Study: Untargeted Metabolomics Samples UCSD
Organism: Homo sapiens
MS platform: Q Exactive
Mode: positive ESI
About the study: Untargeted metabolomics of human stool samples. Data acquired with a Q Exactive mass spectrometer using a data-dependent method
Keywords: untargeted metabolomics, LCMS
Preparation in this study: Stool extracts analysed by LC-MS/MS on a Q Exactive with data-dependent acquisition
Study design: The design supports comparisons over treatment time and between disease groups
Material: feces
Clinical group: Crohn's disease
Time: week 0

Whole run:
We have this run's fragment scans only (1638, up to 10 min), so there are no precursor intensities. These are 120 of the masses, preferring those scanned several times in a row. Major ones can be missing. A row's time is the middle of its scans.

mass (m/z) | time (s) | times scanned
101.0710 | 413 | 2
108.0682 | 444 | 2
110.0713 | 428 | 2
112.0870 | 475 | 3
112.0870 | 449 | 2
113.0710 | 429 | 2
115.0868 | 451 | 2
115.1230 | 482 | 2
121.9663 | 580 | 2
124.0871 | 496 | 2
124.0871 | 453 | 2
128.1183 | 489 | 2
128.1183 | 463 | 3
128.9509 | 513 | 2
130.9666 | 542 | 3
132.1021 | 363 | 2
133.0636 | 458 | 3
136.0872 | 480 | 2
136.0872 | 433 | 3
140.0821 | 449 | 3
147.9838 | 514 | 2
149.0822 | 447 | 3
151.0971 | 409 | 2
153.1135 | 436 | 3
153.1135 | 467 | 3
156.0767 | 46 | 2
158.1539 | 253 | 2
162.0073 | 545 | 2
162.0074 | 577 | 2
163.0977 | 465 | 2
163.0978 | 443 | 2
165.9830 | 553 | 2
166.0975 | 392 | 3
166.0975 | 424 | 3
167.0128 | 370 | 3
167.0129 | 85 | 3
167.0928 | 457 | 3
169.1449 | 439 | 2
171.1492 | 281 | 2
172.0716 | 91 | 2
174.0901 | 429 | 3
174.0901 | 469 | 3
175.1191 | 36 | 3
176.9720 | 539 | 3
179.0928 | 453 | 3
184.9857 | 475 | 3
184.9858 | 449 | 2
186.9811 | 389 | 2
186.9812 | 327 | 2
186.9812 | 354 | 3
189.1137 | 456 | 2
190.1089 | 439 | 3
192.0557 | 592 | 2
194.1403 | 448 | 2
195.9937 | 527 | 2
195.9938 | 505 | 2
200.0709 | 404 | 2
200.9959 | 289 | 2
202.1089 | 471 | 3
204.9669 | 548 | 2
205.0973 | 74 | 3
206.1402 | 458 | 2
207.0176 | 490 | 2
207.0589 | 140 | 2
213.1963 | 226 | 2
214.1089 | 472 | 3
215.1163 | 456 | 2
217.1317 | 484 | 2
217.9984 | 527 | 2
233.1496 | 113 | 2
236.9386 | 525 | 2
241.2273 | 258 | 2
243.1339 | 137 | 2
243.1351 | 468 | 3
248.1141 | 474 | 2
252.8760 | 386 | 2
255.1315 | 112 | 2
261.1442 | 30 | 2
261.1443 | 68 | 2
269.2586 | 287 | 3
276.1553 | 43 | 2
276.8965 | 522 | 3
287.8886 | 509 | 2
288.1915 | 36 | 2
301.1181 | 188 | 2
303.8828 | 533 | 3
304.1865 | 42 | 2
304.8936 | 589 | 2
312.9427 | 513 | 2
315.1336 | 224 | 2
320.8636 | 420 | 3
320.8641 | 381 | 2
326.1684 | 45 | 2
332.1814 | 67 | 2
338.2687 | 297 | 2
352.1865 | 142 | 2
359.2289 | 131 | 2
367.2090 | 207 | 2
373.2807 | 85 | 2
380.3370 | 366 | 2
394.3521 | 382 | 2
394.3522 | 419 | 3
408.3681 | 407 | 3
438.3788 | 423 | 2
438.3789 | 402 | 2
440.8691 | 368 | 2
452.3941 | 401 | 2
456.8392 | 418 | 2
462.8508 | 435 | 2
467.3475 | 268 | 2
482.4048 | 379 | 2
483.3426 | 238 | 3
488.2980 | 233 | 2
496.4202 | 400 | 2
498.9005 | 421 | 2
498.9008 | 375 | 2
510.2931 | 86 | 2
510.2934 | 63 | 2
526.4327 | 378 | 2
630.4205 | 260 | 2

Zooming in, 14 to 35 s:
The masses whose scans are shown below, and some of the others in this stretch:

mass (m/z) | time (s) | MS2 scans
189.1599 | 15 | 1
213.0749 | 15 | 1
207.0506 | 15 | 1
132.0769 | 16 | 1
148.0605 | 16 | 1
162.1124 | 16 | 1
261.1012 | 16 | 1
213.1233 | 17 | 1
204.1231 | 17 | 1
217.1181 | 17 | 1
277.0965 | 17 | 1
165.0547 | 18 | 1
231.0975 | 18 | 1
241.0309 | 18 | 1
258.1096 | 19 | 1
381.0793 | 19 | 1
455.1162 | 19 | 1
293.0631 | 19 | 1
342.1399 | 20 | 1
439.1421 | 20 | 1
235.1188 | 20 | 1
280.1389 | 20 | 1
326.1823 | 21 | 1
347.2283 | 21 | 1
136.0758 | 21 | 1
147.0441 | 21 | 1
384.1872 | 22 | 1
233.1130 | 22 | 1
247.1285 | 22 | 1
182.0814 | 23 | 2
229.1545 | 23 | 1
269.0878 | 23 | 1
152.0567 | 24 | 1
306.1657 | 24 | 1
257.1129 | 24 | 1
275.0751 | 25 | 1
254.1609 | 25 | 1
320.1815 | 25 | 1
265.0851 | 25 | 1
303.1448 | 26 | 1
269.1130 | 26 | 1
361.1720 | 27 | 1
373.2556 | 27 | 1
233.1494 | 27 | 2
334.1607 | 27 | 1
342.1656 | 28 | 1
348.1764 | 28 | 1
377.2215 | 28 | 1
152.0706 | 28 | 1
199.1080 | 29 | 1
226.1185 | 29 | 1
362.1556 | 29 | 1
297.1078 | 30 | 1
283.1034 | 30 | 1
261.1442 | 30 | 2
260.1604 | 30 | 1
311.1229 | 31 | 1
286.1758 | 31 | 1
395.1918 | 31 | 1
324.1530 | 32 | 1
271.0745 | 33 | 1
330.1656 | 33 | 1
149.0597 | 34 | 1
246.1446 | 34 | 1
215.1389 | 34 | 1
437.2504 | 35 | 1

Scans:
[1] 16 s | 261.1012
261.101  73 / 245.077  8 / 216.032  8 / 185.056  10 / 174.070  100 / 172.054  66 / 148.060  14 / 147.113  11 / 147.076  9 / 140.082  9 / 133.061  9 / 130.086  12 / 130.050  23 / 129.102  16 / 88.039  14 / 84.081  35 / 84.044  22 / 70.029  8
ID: Tentative formulas, best first: C9H17N4O3S+ 0.90. The first would be C9H16N4O3S as [M+H]+. Assuming C9H17N4O3S+: assigned product ions: 174.070 C6H12N3OS+, 172.054 C6H10N3OS+, 147.113 C6H15N2O2+, 147.076 C5H11N2O3+, 140.082 C6H10N3O+, 133.061 C4H9N2O3+, 130.086 C6H12NO2+, 130.050 C5H8NO3+, 129.102 C6H13N2O+, 88.039 C3H6NO2+, 84.081 C5H10N+, 84.044 C4H6NO+, 70.029 C3H4NO+.

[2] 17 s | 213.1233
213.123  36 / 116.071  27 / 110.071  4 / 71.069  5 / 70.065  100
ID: Likely Pro-Pro, O=C(O)C1CCCN1C(=O)C1CCCN1 or a close isomer (C10H16N2O3, [M+H]+). Confidence 0.74. Class: Carboxylic acids and derivatives.
Annotated peaks: m/z 70.065 C4H8N+; m/z 116.071 C5H10NO2+; m/z 213.123 C10H17N2O3+ (precursor)

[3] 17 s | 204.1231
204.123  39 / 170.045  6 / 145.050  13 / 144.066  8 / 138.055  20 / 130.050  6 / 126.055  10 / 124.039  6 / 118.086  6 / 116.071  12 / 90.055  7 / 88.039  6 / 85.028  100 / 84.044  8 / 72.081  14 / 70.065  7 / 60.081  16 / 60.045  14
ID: [M]+ of C9H18NO4; a weak lead is Acetylcarnitine, CC(=O)OC(CC(=O)O)C[N+](C)(C)C or something close to it. Confidence 0.55.
Annotated peaks: m/z 60.045 C2H6NO+; m/z 60.081 C3H10N+; m/z 70.065 C4H8N+; m/z 72.081 C4H10N+; m/z 84.044 C4H6NO+; m/z 85.028 C4H5O2+; m/z 88.039 C3H6NO2+; m/z 90.055 C3H8NO2+; m/z 116.071 C5H10NO2+; m/z 118.086 C5H12NO2+; m/z 124.039 C6H6NO2+; m/z 126.055 C6H8NO2+; m/z 130.050 C5H8NO3+; m/z 138.055 C7H8NO2+; m/z 144.066 C6H10NO3+; m/z 145.050 C6H9O4+; m/z 204.123 C9H18NO4+ (precursor)

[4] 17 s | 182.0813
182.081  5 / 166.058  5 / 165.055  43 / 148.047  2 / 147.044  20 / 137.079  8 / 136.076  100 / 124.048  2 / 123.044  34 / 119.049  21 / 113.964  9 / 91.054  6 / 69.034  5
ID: Neutral formula C9H11NO3 ([M+H]+); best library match Tyrosine, SMILES NC(Cc1ccc(O)cc1)C(=O)O. No standard was run, so an isomer is possible. (Organic acids and derivatives / Carboxylic acids and derivatives).
Annotated peaks: m/z 91.054 C7H7+; m/z 119.049 C8H7O+; m/z 123.044 C7H7O2+; m/z 136.076 C8H10NO+; m/z 147.044 C9H7O2+; m/z 165.055 C9H9O3+; m/z 182.081 C9H12NO3+ (precursor)

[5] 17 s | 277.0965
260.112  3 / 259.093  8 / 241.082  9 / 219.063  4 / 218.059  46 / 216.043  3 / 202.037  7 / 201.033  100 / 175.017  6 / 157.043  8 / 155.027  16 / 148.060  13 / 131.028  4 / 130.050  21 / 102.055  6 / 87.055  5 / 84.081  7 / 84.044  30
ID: Tentative formulas, best first: C9H17N4O4S+ 0.82. The first would be C9H16N4O4S as [M+H]+. Assuming C9H17N4O4S+: assigned product ions: 218.059 C7H12N3O3S+, 201.033 C7H9N2O3S+, 175.017 C5H7N2O3S+, 157.043 C6H9N2OS+, 155.027 C6H7N2OS+, 148.060 C5H10NO4+, 130.050 C5H8NO3+, 102.055 C4H8NO2+, 87.055 C3H7N2O+, 84.081 C5H10N+, 84.044 C4H6NO+.

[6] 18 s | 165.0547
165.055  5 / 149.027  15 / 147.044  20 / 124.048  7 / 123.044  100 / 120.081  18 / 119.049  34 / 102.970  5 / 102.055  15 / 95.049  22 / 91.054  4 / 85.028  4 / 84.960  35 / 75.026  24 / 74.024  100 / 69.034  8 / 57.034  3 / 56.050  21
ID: Elutes with scan 4, and together they fit one molecule, C9H11NO3, as [M+H]+ there and [M+H-NH3]+ here. From this scan alone: Losses from the precursor: H2O to 147.044, C2H2O to 123.044, CH2O2 to 119.049. Fragments with one fitting formula: 123.044 C7H7O2+, 102.055 C4H8NO2+, 95.049 C6H7O+, 69.034 C4H5O+, 56.050 C3H6N+.

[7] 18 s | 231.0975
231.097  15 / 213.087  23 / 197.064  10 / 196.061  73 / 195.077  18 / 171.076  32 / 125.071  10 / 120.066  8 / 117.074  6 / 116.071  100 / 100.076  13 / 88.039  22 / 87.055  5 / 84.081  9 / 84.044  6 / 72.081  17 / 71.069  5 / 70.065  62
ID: [M+H]+ of C9H14N2O5; a weak lead is Aspartyl-proline, NC(CC(=O)O)C(=O)N1CCCC1C(=O)O or something close to it. Confidence 0.66. Class: Carboxylic acids and derivatives.
Annotated peaks: m/z 70.065 C4H8N+; m/z 72.081 C4H10N+; m/z 84.044 C4H6NO+; m/z 84.081 C5H10N+; m/z 87.055 C3H7N2O+; m/z 88.039 C3H6NO2+; m/z 100.076 C5H10NO+; m/z 116.071 C5H10NO2+; m/z 120.066 C4H10NO3+; m/z 125.071 C6H9N2O+; m/z 171.076 C7H11N2O3+; m/z 195.077 C9H11N2O3+; m/z 196.061 C9H10NO4+; m/z 213.087 C9H13N2O4+; m/z 231.097 C9H15N2O5+ (precursor)

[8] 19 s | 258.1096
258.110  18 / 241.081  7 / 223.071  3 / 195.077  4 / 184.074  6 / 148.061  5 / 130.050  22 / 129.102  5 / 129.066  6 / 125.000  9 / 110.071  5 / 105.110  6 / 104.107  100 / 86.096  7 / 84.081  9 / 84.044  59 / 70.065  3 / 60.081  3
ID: Best ion formula, uncertain: C8H21NO6P+. Confidence 0.75.
Annotated peaks: m/z 84.044 C4H6NO+; m/z 84.081 C5H10N+; m/z 86.096 C5H12N+; m/z 104.107 C5H14NO+; m/z 125.000 C2H6O4P+; m/z 130.050 C5H8NO3+; m/z 184.074 C5H15NO4P+; m/z 258.110 C8H21NO6P+ (precursor)

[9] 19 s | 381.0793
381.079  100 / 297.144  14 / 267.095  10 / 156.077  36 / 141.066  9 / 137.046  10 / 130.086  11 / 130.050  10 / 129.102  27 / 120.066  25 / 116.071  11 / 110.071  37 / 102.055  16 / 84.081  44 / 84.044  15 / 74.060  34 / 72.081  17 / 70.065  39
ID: Fragments with one fitting formula: 156.077 C6H10N3O2+, 141.066 C6H9N2O2+, 137.046 C5H5N4O+, 130.086 C6H12NO2+, 130.050 C5H8NO3+, 129.102 C6H13N2O+, 120.066 C4H10NO3+, 116.071 C5H10NO2+, 110.071 C5H8N3+, 102.055 C4H8NO2+, 84.081 C5H10N+, 84.044 C4H6NO+, 74.060 C3H8NO+, 72.081 C4H10N+, 70.065 C4H8N+.

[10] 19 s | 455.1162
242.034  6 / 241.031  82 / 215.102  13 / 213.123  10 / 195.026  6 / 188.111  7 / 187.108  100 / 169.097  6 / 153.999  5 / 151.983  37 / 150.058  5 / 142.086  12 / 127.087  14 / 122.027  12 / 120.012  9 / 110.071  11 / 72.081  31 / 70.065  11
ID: Fragments with one fitting formula: 169.097 C8H13N2O2+, 142.086 C7H12NO2+, 127.087 C6H11N2O+, 110.071 C5H8N3+, 72.081 C4H10N+, 70.065 C4H8N+. Tentative formulas, best first: C17H23N6O5S2+ 0.11.

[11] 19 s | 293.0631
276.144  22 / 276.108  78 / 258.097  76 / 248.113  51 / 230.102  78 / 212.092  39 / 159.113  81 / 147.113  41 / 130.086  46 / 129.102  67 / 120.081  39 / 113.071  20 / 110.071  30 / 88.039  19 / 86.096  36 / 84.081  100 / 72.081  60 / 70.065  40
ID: Fragments with one fitting formula: 130.086 C6H12NO2+, 129.102 C6H13N2O+, 113.071 C5H9N2O+, 110.071 C5H8N3+, 88.039 C3H6NO2+, 86.096 C5H12N+, 84.081 C5H10N+, 72.081 C4H10N+, 70.065 C4H8N+.

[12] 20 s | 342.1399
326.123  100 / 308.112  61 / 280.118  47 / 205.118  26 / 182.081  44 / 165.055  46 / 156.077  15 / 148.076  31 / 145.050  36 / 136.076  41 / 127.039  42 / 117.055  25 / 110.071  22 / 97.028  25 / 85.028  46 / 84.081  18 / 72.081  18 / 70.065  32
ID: Best ion formula, uncertain: C12H24NO10+. This scan alone may not settle the call. Confidence 0.84.
Annotated peaks: m/z 70.065 C4H8N+; m/z 72.081 C4H10N+; m/z 84.081 C5H10N+; m/z 85.028 C4H5O2+; m/z 97.028 C5H5O2+; m/z 117.055 C5H9O3+; m/z 127.039 C6H7O3+; m/z 136.076 C8H10NO+; m/z 145.050 C6H9O4+; m/z 148.076 C9H10NO+; m/z 165.055 C9H9O3+; m/z 182.081 C9H12NO3+

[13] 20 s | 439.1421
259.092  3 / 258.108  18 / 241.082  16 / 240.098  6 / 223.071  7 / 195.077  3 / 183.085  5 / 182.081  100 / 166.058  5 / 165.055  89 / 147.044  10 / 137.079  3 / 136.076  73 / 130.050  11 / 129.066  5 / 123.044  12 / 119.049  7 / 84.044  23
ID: Ion formula C15H28NaO13+; adduct and structure open. Another ion of the same compound would help confirm this. Some main peaks are unassigned, so the spectrum may be mixed.

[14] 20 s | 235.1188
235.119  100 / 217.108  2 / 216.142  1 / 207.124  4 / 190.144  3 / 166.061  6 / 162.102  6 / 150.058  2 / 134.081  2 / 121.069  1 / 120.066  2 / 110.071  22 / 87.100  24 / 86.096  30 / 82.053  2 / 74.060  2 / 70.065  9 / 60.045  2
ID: Likely Cyclo(his-pro), O=C1C(Cc2cnc[nH]2)N=C(O)C2CCCN12 (C11H14N4O2, [M+H]+). Confidence 0.76. Class: Carboxylic acids and derivatives.
Annotated peaks: m/z 60.045 C2H6NO+; m/z 70.065 C4H8N+ pyrrolinium (proline/pyrrolidine immonium); m/z 74.060 C3H8NO+; m/z 86.096 C5H12N+; m/z 110.071 C5H8N3+ histidine immonium; m/z 162.102 C9H12N3+; m/z 166.061 C7H8N3O2+; m/z 207.124 C10H15N4O+; m/z 217.108 C11H13N4O+; m/z 235.119 C11H15N4O2+ (precursor)
Candidates for C11H14N4O2 [M+H]+, with the chance of each: Cyclo(his-pro), O=C1C(Cc2cnc[nH]2)N=C(O)C2CCCN12, p=0.76; something else, p=0.24

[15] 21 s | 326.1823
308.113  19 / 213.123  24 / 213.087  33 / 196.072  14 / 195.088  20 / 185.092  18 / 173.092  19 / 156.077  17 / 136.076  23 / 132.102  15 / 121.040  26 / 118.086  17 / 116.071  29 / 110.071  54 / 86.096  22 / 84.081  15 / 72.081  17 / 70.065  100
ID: [M+H]+ of C14H23N5O4; a weak lead is CC(N)C(=O)NC(Cc1cnc[nH]1)C(=O)NC(C(=O)O)C(C)C or something close to it. Confidence 0.51. Class: Polypeptides. This scan alone may not settle the call.
Annotated peaks: m/z 70.065 C4H8N+; m/z 72.081 C4H10N+; m/z 84.081 C5H10N+; m/z 86.096 C5H12N+; m/z 110.071 C5H8N3+; m/z 116.071 C5H10NO2+; m/z 118.086 C5H12NO2+; m/z 121.040 C6H5N2O+; m/z 132.102 C6H14NO2+; m/z 136.076 C8H10NO+; m/z 156.077 C6H10N3O2+; m/z 173.092 C7H13N2O3+; m/z 185.092 C8H13N2O3+; m/z 195.088 C8H11N4O2+; m/z 196.072 C8H10N3O3+; m/z 213.087 C9H13N2O4+; m/z 213.123 C10H17N2O3+

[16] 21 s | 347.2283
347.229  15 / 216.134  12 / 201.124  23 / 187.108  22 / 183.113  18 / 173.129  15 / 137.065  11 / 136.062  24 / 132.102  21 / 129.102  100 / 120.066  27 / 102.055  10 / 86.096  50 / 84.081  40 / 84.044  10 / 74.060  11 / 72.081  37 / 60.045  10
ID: [M+H]+ of C15H30N4O5; a weak lead is Lys-Ile-Ser, CCC(C)C(NC(=O)C(N)CCCCN)C(=O)NC(CO)C(=O)O or something close to it. Confidence 0.51. Class: Polypeptides.
Annotated peaks: m/z 60.045 C2H6NO+; m/z 72.081 C4H10N+; m/z 74.060 C3H8NO+; m/z 84.044 C4H6NO+; m/z 84.081 C5H10N+; m/z 86.096 C5H12N+; m/z 102.055 C4H8NO2+; m/z 120.066 C4H10NO3+; m/z 129.102 C6H13N2O+; m/z 132.102 C6H14NO2+; m/z 173.129 C8H17N2O2+; m/z 183.113 C9H15N2O2+; m/z 187.108 C8H15N2O3+; m/z 201.124 C9H17N2O3+; m/z 216.134 C9H18N3O3+; m/z 347.229 C15H31N4O5+ (precursor)

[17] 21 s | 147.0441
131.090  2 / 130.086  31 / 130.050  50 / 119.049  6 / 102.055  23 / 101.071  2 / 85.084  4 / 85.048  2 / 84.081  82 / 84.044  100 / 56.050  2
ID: Fragments with one fitting formula: 84.081 C5H10N+, 84.044 C4H6NO+.

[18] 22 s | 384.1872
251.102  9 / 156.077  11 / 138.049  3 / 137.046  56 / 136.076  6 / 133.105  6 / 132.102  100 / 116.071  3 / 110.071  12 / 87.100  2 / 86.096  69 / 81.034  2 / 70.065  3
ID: Ion C16H26N5O6+, likely [M+H]+ of C16H25N5O6; structure open. This scan alone may not settle the call. Confidence 0.87.
Annotated peaks: m/z 86.096 C5H12N+; m/z 110.071 C5H8N3+; m/z 132.102 C6H14NO2+; m/z 136.076 C8H10NO+; m/z 137.046 C5H5N4O+; m/z 156.077 C6H10N3O2+; m/z 251.102 C12H15N2O4+

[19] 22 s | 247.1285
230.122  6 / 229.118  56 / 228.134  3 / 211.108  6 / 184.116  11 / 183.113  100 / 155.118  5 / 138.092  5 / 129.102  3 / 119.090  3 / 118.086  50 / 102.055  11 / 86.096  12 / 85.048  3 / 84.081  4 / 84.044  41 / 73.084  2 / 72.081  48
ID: [M+H]+ of C10H18N2O5; a weak lead is H-glu-val-oh, CC(C)C(NC(=O)C(N)CCC(=O)O)C(=O)O or something close to it. Confidence 0.65. Class: Carboxylic acids and derivatives.
Annotated peaks: m/z 72.081 C4H10N+; m/z 84.044 C4H6NO+; m/z 84.081 C5H10N+; m/z 86.096 C5H12N+; m/z 102.055 C4H8NO2+; m/z 118.086 C5H12NO2+; m/z 138.092 C8H12NO+; m/z 155.118 C8H15N2O+; m/z 183.113 C9H15N2O2+; m/z 211.108 C10H15N2O3+; m/z 229.118 C10H17N2O4+

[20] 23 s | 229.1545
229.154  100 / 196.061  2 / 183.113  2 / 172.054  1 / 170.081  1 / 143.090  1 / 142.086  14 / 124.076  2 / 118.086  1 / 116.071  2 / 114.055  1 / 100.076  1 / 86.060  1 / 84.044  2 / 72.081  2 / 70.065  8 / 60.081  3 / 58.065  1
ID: Tentatively Tmap, CC(C(=O)N1CCCC1C(=O)[O-])[N+](C)(C)C (C11H21N2O3, [M]+). Confidence 0.68. Class: Carboxylic acids and derivatives.
Annotated peaks: m/z 58.065 C3H8N+; m/z 60.081 C3H10N+; m/z 70.065 C4H8N+; m/z 72.081 C4H10N+; m/z 84.044 C4H6NO+; m/z 86.060 C4H8NO+; m/z 100.076 C5H10NO+; m/z 114.055 C5H8NO2+; m/z 116.071 C5H10NO2+; m/z 118.086 C5H12NO2+; m/z 124.076 C7H10NO+; m/z 142.086 C7H12NO2+; m/z 170.081 C8H12NO3+; m/z 183.113 C9H15N2O2+; m/z 229.154 C11H21N2O3+ (precursor)
Candidates for C11H20N2O3 [M]+, with the chance of each: Tmap, CC(C(=O)N1CCCC1C(=O)[O-])[N+](C)(C)C, p=0.68; something else, p=0.32

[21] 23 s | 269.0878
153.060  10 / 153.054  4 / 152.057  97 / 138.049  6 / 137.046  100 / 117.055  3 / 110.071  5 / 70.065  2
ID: Likely Inosine, O=c1nc[nH]c2c1ncn2C1OC(CO)C(O)C1O (C10H12N4O5, [M+H]+).

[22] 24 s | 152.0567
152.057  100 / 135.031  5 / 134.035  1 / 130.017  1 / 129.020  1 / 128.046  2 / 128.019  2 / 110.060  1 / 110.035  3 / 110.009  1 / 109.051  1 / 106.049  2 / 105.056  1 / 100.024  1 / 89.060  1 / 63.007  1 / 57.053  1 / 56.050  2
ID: Ion formula C5H6N5O+; adduct and structure open.

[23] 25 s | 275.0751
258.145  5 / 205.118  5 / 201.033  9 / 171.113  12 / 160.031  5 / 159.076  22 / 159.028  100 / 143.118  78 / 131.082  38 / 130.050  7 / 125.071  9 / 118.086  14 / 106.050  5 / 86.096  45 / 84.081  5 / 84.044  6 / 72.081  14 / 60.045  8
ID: Likely Deoxyinosine, O=c1[nH]cnc2c1ncn2C1CC(O)C(CO)O1 (C10H12N4O4, [M+Na]+).

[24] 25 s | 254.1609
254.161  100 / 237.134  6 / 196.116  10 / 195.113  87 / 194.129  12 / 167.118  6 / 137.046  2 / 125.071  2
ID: [M+H]+ of C11H19N5O2; a weak lead is Verpacamide A, NC(N)=NCCCC1NC(=O)C2CCCN2C1=O or something close to it. Confidence 0.60. Class: Carboxylic acids and derivatives.
Annotated peaks: m/z 167.118 C9H15N2O+; m/z 194.129 C10H16N3O+; m/z 195.113 C10H15N2O2+; m/z 237.134 C11H17N4O2+; m/z 254.161 C11H20N5O2+ (precursor)

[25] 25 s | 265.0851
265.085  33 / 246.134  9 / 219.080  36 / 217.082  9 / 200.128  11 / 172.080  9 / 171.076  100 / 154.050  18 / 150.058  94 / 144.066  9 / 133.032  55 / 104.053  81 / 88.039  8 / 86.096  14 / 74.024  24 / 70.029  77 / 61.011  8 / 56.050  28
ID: Likely CSCCC(NC(=O)CC(N)C(=O)O)C(=O)O (C9H16N2O5S, [M+H]+). Confidence 0.79.
Annotated peaks: m/z 56.050 C3H6N+; m/z 61.011 C2H5S+; m/z 70.029 C3H4NO+; m/z 74.024 C2H4NO2+; m/z 86.096 C5H12N+; m/z 88.039 C3H6NO2+; m/z 104.053 C4H10NS+; m/z 133.032 C5H9O2S+ (piece *C(CCSC)C(=O)O); m/z 144.066 C6H10NO3+; m/z 150.058 C5H12NO2S+ (piece *NC(CCSC)C(=O)O); m/z 154.050 C7H8NO3+; m/z 171.076 C7H11N2O3+; m/z 217.082 C8H13N2O5+; m/z 219.080 C8H15N2O3S+; m/z 265.085 C9H17N2O5S+ (precursor)
Candidates for C9H16N2O5S [M+H]+, with the chance of each: CSCCC(NC(=O)CC(N)C(=O)O)C(=O)O, p=0.79; something else, p=0.21

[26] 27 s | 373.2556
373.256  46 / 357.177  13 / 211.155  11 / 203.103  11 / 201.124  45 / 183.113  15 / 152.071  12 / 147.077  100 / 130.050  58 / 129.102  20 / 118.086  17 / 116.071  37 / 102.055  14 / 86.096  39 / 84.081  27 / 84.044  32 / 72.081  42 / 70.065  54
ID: Ion C16H33N6O4+, likely [M+H]+ of C16H32N6O4; structure open. This scan alone may not settle the call. Confidence 0.92.
Annotated peaks: m/z 70.065 C4H8N+; m/z 72.081 C4H10N+; m/z 84.044 C4H6NO+; m/z 84.081 C5H10N+; m/z 86.096 C5H12N+; m/z 102.055 C4H8NO2+; m/z 116.071 C5H10NO2+; m/z 118.086 C5H12NO2+; m/z 129.102 C6H13N2O+; m/z 130.050 C5H8NO3+; m/z 147.077 C5H11N2O3+; m/z 152.071 C8H10NO2+; m/z 183.113 C9H15N2O2+; m/z 201.124 C9H17N2O3+; m/z 203.103 C8H15N2O4+; m/z 211.155 C10H19N4O+; m/z 373.256 C16H33N6O4+ (precursor)
Candidates for C16H32N6O4 [M+H]+, with the chance of each: Arg-Val-Val, CC(C)C(NC(=O)C(NC(=O)C(N)CCCN=C(N)N)C(C)C)C(=O)O, p=0.45; something else, p=0.55

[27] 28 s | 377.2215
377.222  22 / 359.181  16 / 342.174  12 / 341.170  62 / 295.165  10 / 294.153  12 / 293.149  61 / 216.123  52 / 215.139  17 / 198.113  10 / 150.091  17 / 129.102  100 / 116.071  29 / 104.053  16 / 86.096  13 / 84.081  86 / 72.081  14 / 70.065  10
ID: Fragments with one fitting formula: 150.091 C9H12NO+, 129.102 C6H13N2O+, 116.071 C5H10NO2+, 86.096 C5H12N+, 84.081 C5H10N+, 72.081 C4H10N+, 70.065 C4H8N+.

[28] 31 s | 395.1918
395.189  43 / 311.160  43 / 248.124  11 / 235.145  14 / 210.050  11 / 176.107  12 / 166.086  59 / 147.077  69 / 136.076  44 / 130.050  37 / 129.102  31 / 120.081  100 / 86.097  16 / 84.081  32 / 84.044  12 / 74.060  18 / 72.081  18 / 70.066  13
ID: [M+H]+ of C18H26N4O6; a weak lead is Thr-Phe-Gln, CC(O)C(N)C(=O)NC(Cc1ccccc1)C(=O)NC(CCC(N)=O)C(=O)O or something close to it. Confidence 0.52. Class: Polypeptides.
Annotated peaks: m/z 70.066 C4H8N+; m/z 72.081 C4H10N+; m/z 74.060 C3H8NO+; m/z 84.044 C4H6NO+; m/z 84.081 C5H10N+; m/z 86.097 C5H12N+; m/z 120.081 C8H10N+; m/z 129.102 C6H13N2O+; m/z 130.050 C5H8NO3+; m/z 136.076 C8H10NO+; m/z 147.077 C5H11N2O3+; m/z 166.086 C9H12NO2+; m/z 176.107 C11H14NO+; m/z 210.050 C8H8N3O4+; m/z 235.145 C13H19N2O2+; m/z 248.124 C9H18N3O5+; m/z 311.160 C15H23N2O5+; m/z 395.189 C18H27N4O6+ (precursor)
Candidates for C18H26N4O6 [M+H]+, with the chance of each: Thr-Phe-Gln, CC(O)C(N)C(=O)NC(Cc1ccccc1)C(=O)NC(CCC(N)=O)C(=O)O, p=0.09; Phe-Thr-Gln, CC(O)C(NC(=O)C(N)Cc1ccccc1)C(=O)NC(CCC(N)=O)C(=O)O, p=0.06; something else, p=0.85

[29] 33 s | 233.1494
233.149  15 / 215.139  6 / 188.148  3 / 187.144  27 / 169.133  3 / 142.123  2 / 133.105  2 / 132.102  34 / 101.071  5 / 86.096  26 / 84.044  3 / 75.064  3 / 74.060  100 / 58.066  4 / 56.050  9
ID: Ion C10H21N2O4+, likely [M+H]+ of C10H20N2O4; structure open. Confidence 0.99. Class: Carboxylic acids and derivatives.
Annotated peaks: m/z 56.050 C3H6N+; m/z 74.060 C3H8NO+; m/z 86.096 C5H12N+; m/z 101.071 C4H9N2O+; m/z 132.102 C6H14NO2+; m/z 187.144 C9H19N2O2+; m/z 215.139 C10H19N2O3+; m/z 233.149 C10H21N2O4+ (precursor)

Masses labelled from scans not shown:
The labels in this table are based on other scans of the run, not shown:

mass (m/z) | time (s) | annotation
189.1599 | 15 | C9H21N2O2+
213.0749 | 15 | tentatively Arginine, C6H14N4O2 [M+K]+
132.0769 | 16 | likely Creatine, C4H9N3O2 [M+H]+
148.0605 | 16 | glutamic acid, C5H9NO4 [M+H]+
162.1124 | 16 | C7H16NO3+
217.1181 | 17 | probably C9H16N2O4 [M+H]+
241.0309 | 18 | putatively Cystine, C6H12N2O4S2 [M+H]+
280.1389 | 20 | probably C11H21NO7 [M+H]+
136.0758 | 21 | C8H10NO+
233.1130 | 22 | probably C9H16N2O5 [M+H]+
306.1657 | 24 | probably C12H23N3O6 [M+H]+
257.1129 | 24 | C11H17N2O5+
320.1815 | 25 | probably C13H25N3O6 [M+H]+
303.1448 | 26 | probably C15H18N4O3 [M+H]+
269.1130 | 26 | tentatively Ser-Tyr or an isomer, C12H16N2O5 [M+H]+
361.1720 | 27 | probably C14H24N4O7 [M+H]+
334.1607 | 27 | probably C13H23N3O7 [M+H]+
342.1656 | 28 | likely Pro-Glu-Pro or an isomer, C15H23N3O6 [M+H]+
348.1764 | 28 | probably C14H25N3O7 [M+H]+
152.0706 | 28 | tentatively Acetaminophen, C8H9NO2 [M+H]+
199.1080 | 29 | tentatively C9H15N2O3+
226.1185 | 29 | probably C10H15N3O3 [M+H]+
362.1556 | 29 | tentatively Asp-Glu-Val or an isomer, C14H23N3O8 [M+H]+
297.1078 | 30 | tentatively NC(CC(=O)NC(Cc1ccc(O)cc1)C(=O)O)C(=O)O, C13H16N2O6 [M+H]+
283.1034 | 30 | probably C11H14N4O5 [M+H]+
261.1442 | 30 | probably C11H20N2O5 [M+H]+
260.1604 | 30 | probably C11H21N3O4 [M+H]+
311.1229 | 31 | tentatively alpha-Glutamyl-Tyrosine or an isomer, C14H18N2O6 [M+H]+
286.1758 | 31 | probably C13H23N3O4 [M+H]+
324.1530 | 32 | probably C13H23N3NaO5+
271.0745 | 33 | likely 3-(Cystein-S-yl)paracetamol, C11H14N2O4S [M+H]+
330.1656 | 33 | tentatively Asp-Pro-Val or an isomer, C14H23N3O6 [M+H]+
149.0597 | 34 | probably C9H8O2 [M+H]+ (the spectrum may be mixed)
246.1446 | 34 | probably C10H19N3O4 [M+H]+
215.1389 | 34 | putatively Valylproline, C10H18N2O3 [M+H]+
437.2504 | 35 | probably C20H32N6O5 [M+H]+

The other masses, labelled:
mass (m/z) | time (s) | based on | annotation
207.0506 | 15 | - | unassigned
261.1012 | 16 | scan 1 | unassigned
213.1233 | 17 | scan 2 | likely Pro-Pro or an isomer, C10H16N2O3 [M+H]+
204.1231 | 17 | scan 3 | tentatively Acetylcarnitine or an isomer, C9H18NO4 [M]+
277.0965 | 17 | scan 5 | unassigned
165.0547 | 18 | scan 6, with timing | probably [M+H-NH3]+ of the molecule that gives 182.0814 (putatively Tyrosine)
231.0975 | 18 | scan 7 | tentatively Aspartyl-proline or an isomer, C9H14N2O5 [M+H]+
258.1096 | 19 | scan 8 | tentatively C8H21NO6P+
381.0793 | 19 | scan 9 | unassigned
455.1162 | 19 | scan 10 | unassigned
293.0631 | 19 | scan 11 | unassigned
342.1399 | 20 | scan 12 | tentatively C12H24NO10+
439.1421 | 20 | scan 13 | probably C15H28NaO13+ (the spectrum may be mixed)
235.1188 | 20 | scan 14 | likely Cyclo(his-pro), C11H14N4O2 [M+H]+
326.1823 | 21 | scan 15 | tentatively CC(N)C(=O)NC(Cc1cnc[nH]1)C(=O)NC(C(=O)O)C(C)C or an isomer, C14H23N5O4 [M+H]+
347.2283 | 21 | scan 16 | tentatively Lys-Ile-Ser or an isomer, C15H30N4O5 [M+H]+
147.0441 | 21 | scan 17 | unassigned
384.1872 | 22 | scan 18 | probably C16H25N5O6 [M+H]+
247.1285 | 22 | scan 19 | tentatively H-glu-val-oh or an isomer, C10H18N2O5 [M+H]+
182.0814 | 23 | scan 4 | putatively Tyrosine, C9H11NO3 [M+H]+
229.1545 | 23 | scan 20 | tentatively Tmap, C11H21N2O3 [M]+
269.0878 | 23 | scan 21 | likely Inosine, C10H12N4O5 [M+H]+
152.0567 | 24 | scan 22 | probably C5H6N5O+
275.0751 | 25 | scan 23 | likely Deoxyinosine, C10H12N4O4 [M+Na]+
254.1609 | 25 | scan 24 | tentatively Verpacamide A or an isomer, C11H19N5O2 [M+H]+
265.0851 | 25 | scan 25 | likely CSCCC(NC(=O)CC(N)C(=O)O)C(=O)O, C9H16N2O5S [M+H]+
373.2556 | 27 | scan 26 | probably C16H32N6O4 [M+H]+
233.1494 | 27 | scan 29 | probably C10H20N2O4 [M+H]+
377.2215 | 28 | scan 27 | unassigned
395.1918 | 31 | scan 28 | tentatively Thr-Phe-Gln or an isomer, C18H26N4O6 [M+H]+

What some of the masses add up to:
- At 23 s, 2 masses probably come from one molecule, putatively Tyrosine (C9H11NO3): 182.0814 [M+H]+ and 165.0547 [M+H-NH3]+.